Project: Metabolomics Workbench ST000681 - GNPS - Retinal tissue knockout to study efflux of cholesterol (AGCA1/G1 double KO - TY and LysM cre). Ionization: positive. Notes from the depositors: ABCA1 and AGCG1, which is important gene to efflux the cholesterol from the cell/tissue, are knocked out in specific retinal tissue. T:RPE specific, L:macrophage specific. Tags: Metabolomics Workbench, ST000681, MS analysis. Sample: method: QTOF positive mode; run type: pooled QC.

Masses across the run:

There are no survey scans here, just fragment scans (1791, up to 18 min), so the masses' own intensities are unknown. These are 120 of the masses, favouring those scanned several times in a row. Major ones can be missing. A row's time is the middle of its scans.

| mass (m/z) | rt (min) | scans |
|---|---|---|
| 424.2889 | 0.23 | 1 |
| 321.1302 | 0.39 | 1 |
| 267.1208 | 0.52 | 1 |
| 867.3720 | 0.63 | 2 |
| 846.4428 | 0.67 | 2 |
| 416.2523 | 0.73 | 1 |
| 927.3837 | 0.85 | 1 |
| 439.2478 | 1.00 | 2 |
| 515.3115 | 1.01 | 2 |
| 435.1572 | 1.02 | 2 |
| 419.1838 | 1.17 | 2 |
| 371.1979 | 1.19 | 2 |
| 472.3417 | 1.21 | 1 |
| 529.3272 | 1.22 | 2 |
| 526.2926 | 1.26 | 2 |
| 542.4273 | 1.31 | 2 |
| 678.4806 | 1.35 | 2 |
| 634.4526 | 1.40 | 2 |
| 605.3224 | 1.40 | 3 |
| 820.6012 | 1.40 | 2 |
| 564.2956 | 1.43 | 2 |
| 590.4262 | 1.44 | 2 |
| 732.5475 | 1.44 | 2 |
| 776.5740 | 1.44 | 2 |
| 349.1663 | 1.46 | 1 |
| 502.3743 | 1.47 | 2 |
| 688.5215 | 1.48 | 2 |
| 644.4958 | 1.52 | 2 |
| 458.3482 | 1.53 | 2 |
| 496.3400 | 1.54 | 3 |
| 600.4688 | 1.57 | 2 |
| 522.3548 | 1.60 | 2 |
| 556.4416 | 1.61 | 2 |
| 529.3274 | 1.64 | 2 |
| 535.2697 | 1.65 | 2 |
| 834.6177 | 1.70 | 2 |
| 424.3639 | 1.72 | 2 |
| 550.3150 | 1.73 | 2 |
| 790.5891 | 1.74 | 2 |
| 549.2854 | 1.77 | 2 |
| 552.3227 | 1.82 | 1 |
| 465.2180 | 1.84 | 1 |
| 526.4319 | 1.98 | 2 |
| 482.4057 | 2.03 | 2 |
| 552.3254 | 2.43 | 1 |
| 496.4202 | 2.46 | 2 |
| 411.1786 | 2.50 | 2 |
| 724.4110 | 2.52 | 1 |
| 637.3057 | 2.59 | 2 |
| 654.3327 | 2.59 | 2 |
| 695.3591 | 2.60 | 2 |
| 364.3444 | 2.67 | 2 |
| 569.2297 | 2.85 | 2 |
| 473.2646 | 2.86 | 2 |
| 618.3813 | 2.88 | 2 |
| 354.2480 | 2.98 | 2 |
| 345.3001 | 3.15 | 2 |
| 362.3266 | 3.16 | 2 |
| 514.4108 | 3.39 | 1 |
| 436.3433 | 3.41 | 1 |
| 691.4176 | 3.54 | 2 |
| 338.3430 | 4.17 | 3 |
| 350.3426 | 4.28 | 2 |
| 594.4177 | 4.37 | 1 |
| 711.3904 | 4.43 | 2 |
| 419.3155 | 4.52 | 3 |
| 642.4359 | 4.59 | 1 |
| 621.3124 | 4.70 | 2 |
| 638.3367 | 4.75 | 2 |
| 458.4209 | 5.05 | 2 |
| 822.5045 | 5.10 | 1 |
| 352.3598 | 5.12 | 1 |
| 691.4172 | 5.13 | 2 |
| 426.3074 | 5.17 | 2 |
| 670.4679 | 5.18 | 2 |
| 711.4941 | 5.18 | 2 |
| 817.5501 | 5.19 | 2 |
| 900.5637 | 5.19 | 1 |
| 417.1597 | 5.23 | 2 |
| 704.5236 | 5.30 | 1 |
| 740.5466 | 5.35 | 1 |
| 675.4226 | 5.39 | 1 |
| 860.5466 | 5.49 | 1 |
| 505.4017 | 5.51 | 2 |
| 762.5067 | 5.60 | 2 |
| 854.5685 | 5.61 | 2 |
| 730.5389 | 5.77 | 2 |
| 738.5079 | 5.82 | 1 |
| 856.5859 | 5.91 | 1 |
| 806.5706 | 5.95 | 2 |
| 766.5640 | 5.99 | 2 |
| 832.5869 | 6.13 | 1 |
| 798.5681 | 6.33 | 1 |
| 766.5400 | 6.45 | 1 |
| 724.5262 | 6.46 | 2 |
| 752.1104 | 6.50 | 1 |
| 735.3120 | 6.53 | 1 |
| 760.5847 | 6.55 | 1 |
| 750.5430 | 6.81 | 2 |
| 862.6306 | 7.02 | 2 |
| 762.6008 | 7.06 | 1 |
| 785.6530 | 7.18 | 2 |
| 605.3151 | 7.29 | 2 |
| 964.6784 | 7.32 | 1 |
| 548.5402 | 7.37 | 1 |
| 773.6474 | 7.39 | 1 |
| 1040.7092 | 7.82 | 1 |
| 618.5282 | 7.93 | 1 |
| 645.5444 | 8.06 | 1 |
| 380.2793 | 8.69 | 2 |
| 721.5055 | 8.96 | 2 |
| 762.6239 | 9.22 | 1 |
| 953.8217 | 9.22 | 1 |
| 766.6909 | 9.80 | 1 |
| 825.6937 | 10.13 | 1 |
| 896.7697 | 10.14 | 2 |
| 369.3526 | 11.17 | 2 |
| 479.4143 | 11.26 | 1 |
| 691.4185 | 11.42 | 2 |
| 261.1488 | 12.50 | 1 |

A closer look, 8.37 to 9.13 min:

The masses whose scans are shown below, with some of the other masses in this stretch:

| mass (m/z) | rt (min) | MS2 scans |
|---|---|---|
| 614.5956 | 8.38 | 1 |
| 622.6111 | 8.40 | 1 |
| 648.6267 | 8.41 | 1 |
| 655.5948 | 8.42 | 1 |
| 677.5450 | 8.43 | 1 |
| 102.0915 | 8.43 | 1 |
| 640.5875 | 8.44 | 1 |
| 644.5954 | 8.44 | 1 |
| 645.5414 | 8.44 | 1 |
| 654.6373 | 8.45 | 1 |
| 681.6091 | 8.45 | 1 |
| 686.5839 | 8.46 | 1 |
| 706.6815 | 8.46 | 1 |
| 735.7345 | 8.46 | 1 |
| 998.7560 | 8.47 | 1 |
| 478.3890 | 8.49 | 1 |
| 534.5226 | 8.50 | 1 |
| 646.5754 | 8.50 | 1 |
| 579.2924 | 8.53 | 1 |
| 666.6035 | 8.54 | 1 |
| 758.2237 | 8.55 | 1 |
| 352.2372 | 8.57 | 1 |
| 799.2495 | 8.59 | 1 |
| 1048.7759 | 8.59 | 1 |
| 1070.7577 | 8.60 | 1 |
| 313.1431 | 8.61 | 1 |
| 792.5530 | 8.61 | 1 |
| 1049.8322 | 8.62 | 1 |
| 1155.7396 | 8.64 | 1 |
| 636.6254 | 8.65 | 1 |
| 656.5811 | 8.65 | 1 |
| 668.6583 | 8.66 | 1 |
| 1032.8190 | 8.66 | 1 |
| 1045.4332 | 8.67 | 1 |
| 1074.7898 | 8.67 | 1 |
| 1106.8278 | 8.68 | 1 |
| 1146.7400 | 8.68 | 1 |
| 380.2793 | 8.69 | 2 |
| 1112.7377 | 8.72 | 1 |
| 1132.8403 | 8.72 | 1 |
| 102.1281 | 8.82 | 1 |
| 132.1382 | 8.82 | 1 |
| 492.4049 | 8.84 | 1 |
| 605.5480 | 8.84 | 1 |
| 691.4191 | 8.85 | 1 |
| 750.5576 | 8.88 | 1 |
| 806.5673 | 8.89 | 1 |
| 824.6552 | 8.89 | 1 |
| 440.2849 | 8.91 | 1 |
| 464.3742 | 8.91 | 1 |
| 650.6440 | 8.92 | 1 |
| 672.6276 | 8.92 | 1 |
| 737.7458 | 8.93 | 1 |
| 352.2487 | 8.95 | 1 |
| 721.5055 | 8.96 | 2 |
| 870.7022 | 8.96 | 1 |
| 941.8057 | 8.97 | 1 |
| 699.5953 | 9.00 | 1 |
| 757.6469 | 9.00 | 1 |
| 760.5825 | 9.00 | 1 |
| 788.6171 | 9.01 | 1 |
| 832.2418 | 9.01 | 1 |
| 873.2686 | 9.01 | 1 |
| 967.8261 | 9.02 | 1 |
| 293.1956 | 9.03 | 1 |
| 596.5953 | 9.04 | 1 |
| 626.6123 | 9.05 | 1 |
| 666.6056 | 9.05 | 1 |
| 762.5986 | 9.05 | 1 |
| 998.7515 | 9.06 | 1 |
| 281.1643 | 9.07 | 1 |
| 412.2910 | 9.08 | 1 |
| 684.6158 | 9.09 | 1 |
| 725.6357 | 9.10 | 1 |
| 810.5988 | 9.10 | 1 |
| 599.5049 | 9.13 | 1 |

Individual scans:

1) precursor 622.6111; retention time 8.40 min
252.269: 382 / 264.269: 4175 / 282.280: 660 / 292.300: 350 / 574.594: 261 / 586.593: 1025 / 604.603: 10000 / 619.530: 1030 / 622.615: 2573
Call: Cer 18:1;O2/22:0, C40H79NO3, [M+H]+; ceramide by its class-specific fragments.
Assigned peaks:
- 264.269 = C18H34N+
- 282.280 = C18H36NO+
- 586.593 = C40H76NO+ (2 H2O lost)
- 604.603 = C40H78NO2+ (H2O lost)
- 622.615 = C40H80NO3+ precursor

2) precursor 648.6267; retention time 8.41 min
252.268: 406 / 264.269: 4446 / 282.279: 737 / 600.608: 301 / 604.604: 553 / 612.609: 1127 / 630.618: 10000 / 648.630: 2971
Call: Fragments are those of a ceramide. Mass fits Cer 18:1;O2/24:1, C42H81NO3, as [M+H]+.
Assigned peaks:
- 252.268 = C17H34N+
- 264.269 = C18H34N+
- 282.279 = C18H36NO+
- 604.604 = C40H78NO2+ (C2H4O lost)
- 612.609 = C42H78NO+ (2 H2O lost)
- 630.618 = C42H80NO2+ (H2O lost)
- 648.630 = C42H82NO3+ precursor

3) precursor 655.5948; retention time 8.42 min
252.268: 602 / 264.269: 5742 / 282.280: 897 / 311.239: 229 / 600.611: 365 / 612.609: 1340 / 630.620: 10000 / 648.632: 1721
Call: Reads as inorganic or metal-containing ion.

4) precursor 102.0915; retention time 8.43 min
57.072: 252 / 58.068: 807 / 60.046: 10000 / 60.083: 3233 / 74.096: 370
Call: Best ion formula, uncertain: C5H12NO+.

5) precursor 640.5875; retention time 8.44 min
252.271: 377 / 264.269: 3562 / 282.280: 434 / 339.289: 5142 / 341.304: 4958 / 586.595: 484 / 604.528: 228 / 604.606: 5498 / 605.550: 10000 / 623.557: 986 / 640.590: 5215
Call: Composition C39H78NO5+; not identified further.
Assigned peaks:
- 264.269 = C18H34N+
- 282.280 = C18H36NO+
- 339.289 = C21H39O3+
- 341.304 = C21H41O3+
- 605.550 = C39H73O4+ (H2O + NH3 lost)
- 623.557 = C39H75O5+ (NH3 lost)
- 640.590 = C39H78NO5+ precursor

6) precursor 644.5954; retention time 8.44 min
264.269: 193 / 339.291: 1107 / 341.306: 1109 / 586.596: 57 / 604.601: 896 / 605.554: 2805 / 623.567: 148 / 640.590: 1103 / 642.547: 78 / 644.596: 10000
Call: Comes out with scan 1, and the two masses fit one molecule, C40H79NO3, as [M+H]+ there and [M+Na]+ here. So this ion is probably C40H79NNaO3+.

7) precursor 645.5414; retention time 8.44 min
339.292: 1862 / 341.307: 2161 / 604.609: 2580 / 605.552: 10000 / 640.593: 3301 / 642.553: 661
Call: C39H74NaO5+; most likely C39H74O5 as [M+Na]+. No structure assigned.
Assigned peaks:
- 341.307 = C21H41O3+

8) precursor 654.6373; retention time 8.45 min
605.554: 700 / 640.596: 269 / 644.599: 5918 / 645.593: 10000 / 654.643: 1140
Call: Composition C41H84NO4+; not identified further. Much of the strong signal is not assigned to this ion.

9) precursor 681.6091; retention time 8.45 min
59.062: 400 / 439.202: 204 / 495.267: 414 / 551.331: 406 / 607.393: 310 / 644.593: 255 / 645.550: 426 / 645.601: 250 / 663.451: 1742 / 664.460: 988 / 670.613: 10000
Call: Best ion formula, uncertain: C41H81N2O5+. This ion alone may not settle the call. Much of the strong signal is not assigned to this ion.

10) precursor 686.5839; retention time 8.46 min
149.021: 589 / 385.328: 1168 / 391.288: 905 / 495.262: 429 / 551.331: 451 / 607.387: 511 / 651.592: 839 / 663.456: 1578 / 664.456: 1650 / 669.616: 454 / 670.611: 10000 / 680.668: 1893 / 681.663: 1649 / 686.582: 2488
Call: Comes out with scan 2, and together they fit one molecule, C42H81NO3, as [M+H]+ there and [M+K]+ here. The ion is then C42H81KNO3+.

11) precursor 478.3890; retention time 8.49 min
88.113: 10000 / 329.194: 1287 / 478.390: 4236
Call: Best ion formula, uncertain: C29H52NO4+. Possibly formed in the source.
Assigned peaks:
- 88.113 = C5H14N+
- 478.390 = C29H52NO4+ precursor

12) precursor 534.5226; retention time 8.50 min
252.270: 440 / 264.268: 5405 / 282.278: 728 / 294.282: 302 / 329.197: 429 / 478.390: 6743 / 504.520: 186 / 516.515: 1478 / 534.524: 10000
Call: Composition C35H68NO2+; not identified further.
Assigned peaks:
- 252.270 = C17H34N+
- 264.268 = C18H34N+
- 282.278 = C18H36NO+
- 516.515 = C35H66NO+ (H2O lost)
- 534.524 = C35H68NO2+ precursor

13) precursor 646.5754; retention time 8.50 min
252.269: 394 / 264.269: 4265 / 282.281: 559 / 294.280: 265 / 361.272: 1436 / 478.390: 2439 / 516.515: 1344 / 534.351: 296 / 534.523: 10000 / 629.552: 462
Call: Formula candidates: C41H76NO4+, score 0.86. Top candidate: [M+NH4]+ of C41H72O4. Under C41H76NO4+: fragments: 629.552 C41H73O4+, 534.523 C35H68NO2+, 516.515 C35H66NO+, 478.390 C29H52NO4+, 361.272 C23H37O3+, 282.281 C18H36NO+, 264.269 C18H34N+.

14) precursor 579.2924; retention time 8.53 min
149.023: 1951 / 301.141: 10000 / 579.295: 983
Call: Composition C32H44NaO8+; not identified further.
Assigned peaks:
- 149.023 = C8H5O3+
- 579.295 = C32H44NaO8+ precursor

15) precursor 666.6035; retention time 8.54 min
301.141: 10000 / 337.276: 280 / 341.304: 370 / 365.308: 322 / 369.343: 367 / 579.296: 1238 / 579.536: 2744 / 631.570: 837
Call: Best ion formula, uncertain: C41H80NO5+.

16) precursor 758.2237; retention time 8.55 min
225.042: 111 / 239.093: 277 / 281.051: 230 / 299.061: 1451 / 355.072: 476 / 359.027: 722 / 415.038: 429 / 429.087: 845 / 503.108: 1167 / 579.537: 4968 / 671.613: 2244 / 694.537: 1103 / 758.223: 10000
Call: Reads as siloxane background ion.

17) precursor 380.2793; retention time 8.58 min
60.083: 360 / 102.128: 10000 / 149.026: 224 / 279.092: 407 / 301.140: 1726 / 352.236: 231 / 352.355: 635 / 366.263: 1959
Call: Small ions: 102.128 C6H16N+. Formula candidates: C22H38NO4+, score 0.48.

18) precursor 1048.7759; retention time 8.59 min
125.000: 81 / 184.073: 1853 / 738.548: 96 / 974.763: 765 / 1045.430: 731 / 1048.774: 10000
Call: Best ion formula, uncertain: C64H107NO8P+.
Assigned peaks:
- 125.000 = C2H6O4P+
- 184.073 = C5H15NO4P+
- 1048.774 = C64H107NO8P+ precursor

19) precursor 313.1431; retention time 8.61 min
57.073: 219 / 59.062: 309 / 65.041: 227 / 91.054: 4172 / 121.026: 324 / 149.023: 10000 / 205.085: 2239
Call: [M+H]+ of C19H20O4; probably Benzyl butyl phthalate, CCCCOC(=O)c1ccccc1C(=O)OCc1ccccc1 or a near isomer.
Assigned peaks:
- 91.054 = C7H7+
- 149.023 = C8H5O3+
- 205.085 = C12H13O3+
Chance of each structure for C19H20O4 [M+H]+:
- Benzyl butyl phthalate, CCCCOC(=O)c1ccccc1C(=O)OCc1ccccc1 (0.45)
- none of these (0.55)

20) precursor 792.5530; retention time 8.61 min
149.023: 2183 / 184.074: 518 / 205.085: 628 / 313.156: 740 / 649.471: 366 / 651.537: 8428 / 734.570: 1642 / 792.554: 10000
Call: Composition C45H79NO8P+; not identified further.
Assigned peaks:
- 149.023 = C8H5O3+
- 184.074 = C5H15NO4P+
- 205.085 = C12H13O3+
- 313.156 = C16H26O4P+
- 651.537 = C43H71O4+
- 792.554 = C45H79NO8P+ precursor

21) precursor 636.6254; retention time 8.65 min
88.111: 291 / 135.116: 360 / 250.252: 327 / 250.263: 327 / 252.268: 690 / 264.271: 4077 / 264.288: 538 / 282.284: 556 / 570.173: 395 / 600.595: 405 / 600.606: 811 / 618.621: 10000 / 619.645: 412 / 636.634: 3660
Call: A weak lead: Cer 41:1;O2, C41H81NO3, [M+H]+.
Assigned peaks:
- 252.268 = C17H34N+
- 600.606 = C41H78NO+ (2 H2O lost)
- 618.621 = C41H80NO2+ (H2O lost)
- 636.634 = C41H82NO3+ precursor

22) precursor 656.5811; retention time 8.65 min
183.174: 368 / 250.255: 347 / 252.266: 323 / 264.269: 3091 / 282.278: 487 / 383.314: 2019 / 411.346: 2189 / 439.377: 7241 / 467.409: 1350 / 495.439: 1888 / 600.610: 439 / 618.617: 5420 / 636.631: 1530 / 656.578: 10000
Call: Composition C39H78NO6+; not identified further. Likely class: Glycerolipids.
Assigned peaks:
- 183.174 = C12H23O+
- 264.269 = C18H34N+
- 282.278 = C18H36NO+
- 383.314 = C23H43O4+
- 411.346 = C25H47O4+
- 439.377 = C27H51O4+
- 467.409 = C29H55O4+
- 495.439 = C31H59O4+
- 656.578 = C39H78NO6+ precursor

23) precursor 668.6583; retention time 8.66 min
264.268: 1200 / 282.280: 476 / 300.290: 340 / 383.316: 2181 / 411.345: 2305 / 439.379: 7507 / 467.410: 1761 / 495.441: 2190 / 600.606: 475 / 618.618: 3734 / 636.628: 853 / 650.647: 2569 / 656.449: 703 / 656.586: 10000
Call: Best ion formula, uncertain: C42H86NO4+. Much of the strong signal is not assigned to this ion.

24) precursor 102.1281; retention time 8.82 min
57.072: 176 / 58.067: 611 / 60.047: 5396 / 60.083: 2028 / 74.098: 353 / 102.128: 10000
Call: Best ion formula, uncertain: C6H16N+.

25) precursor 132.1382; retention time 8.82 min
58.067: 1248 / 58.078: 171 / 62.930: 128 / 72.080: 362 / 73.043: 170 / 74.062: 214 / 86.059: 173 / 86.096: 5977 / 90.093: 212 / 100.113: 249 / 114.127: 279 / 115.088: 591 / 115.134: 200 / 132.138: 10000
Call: C7H18NO+; most likely C7H17NO as [M+H]+. No structure assigned.
Assigned peaks:
- 72.080 = C4H10N+ (C3H8O lost)
- 86.096 = C5H12N+ (C2H6O lost)
- 100.113 = C6H14N+ (CH4O lost)
- 114.127 = C7H16N+ (H2O lost)
- 132.138 = C7H18NO+ precursor

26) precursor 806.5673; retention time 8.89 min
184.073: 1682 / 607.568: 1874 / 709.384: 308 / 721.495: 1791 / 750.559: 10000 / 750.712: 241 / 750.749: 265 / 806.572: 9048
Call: Best ion formula, uncertain: C46H81NO8P+.
Assigned peaks:
- 184.073 = C5H15NO4P+
- 607.568 = C39H75O4+
- 721.495 = C45H70O5P+
- 806.572 = C46H81NO8P+ precursor

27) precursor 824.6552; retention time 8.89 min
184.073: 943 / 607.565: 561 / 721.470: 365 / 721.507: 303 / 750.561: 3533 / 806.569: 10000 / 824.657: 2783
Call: Best ion formula, uncertain: C48H91NO7P+. Much of the strong signal is not assigned to this ion.

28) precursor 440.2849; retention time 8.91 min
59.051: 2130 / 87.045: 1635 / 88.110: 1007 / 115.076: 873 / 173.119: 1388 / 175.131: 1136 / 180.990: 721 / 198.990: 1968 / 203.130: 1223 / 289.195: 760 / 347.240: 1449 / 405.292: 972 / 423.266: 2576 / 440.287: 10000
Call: Small ions: 115.076 C6H11O2+, 87.045 C4H7O2+.

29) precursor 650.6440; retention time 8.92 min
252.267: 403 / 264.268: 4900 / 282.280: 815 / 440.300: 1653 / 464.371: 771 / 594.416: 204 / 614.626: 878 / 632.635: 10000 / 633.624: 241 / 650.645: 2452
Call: ceramide; Cer 18:1;O2/24:0; C42H83NO3; [M+H]+.
Assigned peaks:
- 252.267 = C17H34N+
- 264.268 = C18H34N+
- 282.280 = C18H36NO+
- 614.626 = C42H80NO+ (2 H2O lost)
- 632.635 = C42H82NO2+ (H2O lost)
- 650.645 = C42H84NO3+ precursor

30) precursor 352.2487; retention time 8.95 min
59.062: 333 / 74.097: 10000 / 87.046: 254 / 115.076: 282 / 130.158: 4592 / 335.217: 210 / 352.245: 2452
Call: Composition C20H34NO4+; not identified further.
Assigned peaks:
- 74.097 = C4H12N+
- 130.158 = C8H20N+
- 352.245 = C20H34NO4+ precursor

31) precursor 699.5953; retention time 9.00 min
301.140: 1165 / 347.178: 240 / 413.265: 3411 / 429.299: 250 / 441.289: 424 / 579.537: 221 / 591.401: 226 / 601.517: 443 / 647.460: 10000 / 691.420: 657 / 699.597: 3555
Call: Reads as inorganic or metal-containing ion. A better scan would help confirm this.

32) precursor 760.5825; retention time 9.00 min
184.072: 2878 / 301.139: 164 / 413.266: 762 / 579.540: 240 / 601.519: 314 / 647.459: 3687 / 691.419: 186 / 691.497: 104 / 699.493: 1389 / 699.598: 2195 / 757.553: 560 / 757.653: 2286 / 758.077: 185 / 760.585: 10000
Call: [M+H]+ of PC 34:1, C42H82NO8P (rule-based lipid annotation). Sum composition; the individual chains are not resolved.
Assigned peaks:
- 184.072 = C5H15NO4P+
- 301.139 = C11H26O7P+
- 601.519 = C39H69O4+
- 647.459 = C35H68O8P+
- 760.585 = C42H83NO8P+ precursor

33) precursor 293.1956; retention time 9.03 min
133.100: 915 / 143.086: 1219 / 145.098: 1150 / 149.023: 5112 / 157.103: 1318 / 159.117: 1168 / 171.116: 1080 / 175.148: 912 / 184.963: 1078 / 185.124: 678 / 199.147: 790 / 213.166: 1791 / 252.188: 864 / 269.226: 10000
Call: No annotation.

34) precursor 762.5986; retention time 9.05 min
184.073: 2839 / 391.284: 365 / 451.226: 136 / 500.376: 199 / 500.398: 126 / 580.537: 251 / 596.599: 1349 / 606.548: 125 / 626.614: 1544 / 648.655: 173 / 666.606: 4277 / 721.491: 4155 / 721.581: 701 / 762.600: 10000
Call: Level 3: PC 34:0 | C42H84NO8P | [M+H]+.
Assigned peaks:
- 184.073 = C5H15NO4P+
- 391.284 = C24H39O4+
- 596.599 = C38H78NO3+
- 666.606 = C41H80NO5+ (CH5O3P lost)
- 762.600 = C42H85NO8P+ precursor

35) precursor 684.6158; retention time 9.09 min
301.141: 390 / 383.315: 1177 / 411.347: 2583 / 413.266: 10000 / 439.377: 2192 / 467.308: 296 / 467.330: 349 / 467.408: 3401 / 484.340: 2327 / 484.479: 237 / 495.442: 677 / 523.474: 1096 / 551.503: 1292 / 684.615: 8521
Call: Level 3: TG 38:0 | C41H78O6 | [M+NH4]+. Sum composition; the individual chains are not resolved.
Assigned peaks:
- 383.315 = C23H43O4+
- 411.347 = C25H47O4+
- 439.377 = C27H51O4+
- 467.408 = C29H55O4+
- 495.442 = C31H59O4+
- 523.474 = C33H63O4+
- 551.503 = C35H67O4+
- 684.615 = C41H82NO6+ precursor

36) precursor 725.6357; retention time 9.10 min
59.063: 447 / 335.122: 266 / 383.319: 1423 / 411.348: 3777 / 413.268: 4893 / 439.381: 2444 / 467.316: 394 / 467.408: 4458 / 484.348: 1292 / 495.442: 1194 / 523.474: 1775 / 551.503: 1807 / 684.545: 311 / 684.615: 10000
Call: Best ion formula, uncertain: C43H85N2O6+. This ion alone may not settle the call.
Assigned peaks:
- 411.348 = C25H47O4+
- 439.381 = C27H51O4+
- 467.408 = C29H55O4+
- 495.442 = C31H59O4+
- 523.474 = C33H63O4+
- 551.503 = C35H67O4+
- 684.615 = C41H82NO6+ (C2H3N lost)

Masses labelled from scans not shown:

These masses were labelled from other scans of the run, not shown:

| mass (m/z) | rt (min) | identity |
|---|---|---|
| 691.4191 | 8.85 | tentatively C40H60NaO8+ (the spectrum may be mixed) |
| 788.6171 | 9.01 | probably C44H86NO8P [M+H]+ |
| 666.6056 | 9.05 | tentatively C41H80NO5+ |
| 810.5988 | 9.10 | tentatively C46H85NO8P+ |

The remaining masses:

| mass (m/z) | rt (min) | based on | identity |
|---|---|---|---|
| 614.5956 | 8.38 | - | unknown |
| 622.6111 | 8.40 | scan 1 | Cer 18:1;O2/22:0, C40H79NO3 [M+H]+ |
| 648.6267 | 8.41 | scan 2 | Cer 18:1;O2/24:1, C42H81NO3 [M+H]+ |
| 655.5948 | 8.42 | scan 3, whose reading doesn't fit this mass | unknown |
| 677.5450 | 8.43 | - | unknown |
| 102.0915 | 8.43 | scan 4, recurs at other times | tentatively C5H12NO+ (perhaps background, or a peak's tail) |
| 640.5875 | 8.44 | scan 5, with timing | probably [M+NH4]+ of the molecule that gives 645.5414 (C39H74O5) |
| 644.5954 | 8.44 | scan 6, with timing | probably [M+Na]+ of the molecule that gives 622.6111 (Cer 18:1;O2/22:0) |
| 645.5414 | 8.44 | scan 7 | probably C39H74O5 [M+Na]+ |
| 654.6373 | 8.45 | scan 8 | probably C41H84NO4+ (the spectrum may be mixed) |
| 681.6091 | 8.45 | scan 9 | tentatively C41H81N2O5+ (the spectrum may be mixed) |
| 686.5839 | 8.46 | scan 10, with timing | probably [M+K]+ of the molecule that gives 648.6267 (Cer 18:1;O2/24:1) |
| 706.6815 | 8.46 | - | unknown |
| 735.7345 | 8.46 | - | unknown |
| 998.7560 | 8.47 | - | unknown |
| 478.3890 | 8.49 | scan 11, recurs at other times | tentatively C29H52NO4+ (perhaps background, or a peak's tail) |
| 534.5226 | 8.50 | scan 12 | C35H68NO2+ |
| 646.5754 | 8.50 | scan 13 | unknown |
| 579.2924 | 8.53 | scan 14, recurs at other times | C32H44NaO8+ (perhaps background, or a peak's tail) |
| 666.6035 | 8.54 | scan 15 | tentatively C41H80NO5+ |
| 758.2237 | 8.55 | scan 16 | probably a siloxane background ion |
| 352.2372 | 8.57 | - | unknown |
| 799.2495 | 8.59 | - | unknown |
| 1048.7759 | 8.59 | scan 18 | tentatively C64H107NO8P+ |
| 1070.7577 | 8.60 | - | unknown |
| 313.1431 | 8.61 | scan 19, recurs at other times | likely Benzyl butyl phthalate or an isomer, C19H20O4 [M+H]+, usually a lab contaminant (perhaps background, or a peak's tail) |
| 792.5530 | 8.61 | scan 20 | C45H79NO8P+ |
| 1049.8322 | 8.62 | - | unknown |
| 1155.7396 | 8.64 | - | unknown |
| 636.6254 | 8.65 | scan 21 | tentatively Cer 41:1;O2, C41H81NO3 [M+H]+ |
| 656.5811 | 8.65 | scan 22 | C39H78NO6+ |
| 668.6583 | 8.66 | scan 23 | tentatively C42H86NO4+ (the spectrum may be mixed) |
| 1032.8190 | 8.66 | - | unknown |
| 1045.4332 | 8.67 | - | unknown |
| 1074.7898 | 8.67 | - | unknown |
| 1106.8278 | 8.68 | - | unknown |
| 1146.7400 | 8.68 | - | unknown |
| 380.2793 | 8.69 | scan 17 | unknown |
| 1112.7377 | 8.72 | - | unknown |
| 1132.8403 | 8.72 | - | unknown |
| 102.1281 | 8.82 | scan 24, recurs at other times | tentatively C6H16N+ (perhaps background, or a peak's tail) |
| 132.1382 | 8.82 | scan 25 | probably C7H17NO [M+H]+ |
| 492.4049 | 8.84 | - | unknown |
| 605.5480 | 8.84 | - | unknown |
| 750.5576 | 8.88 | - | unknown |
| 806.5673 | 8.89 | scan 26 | tentatively C46H81NO8P+ |
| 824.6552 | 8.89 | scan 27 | tentatively C48H91NO7P+ (the spectrum may be mixed) |
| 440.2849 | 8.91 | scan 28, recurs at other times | unknown (perhaps background, or a peak's tail) |
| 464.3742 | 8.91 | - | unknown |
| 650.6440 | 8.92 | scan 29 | Cer 18:1;O2/24:0, C42H83NO3 [M+H]+ |
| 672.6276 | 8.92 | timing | probably [M+Na]+ of the molecule that gives 650.6440 (Cer 18:1;O2/24:0) |
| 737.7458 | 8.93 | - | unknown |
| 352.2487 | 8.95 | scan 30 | C20H34NO4+ |
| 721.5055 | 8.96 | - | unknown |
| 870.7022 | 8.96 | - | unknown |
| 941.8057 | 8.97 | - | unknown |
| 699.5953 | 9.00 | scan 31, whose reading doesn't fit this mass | unknown |
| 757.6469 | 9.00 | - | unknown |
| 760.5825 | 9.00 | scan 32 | PC 34:1, C42H82NO8P [M+H]+ |
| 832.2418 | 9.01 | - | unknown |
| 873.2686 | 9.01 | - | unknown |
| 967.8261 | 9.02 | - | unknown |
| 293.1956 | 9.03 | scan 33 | unknown |
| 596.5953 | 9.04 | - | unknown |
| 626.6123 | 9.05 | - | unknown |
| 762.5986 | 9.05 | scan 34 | PC 34:0, C42H84NO8P [M+H]+ |
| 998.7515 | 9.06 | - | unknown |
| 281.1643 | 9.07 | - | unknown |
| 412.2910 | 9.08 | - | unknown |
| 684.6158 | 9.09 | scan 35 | TG 38:0, C41H78O6 [M+NH4]+ |
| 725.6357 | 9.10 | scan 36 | tentatively C43H85N2O6+ |
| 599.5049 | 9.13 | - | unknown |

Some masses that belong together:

- At 8.40 min, 2 masses probably come from one molecule, Cer 18:1;O2/22:0 (C40H79NO3): 622.6111 [M+H]+ and 644.5954 [M+Na]+.
- At 8.41 min, 2 masses probably come from one molecule, Cer 18:1;O2/24:1 (C42H81NO3): 648.6267 [M+H]+ and 686.5839 [M+K]+.
- At 8.44 min, 2 masses probably come from one molecule, C39H74O5: 645.5414 [M+Na]+ and 640.5875 [M+NH4]+.
- At 8.92 min, 2 masses probably come from one molecule, Cer 18:1;O2/24:0 (C42H83NO3): 650.6440 [M+H]+ and 672.6276 [M+Na]+.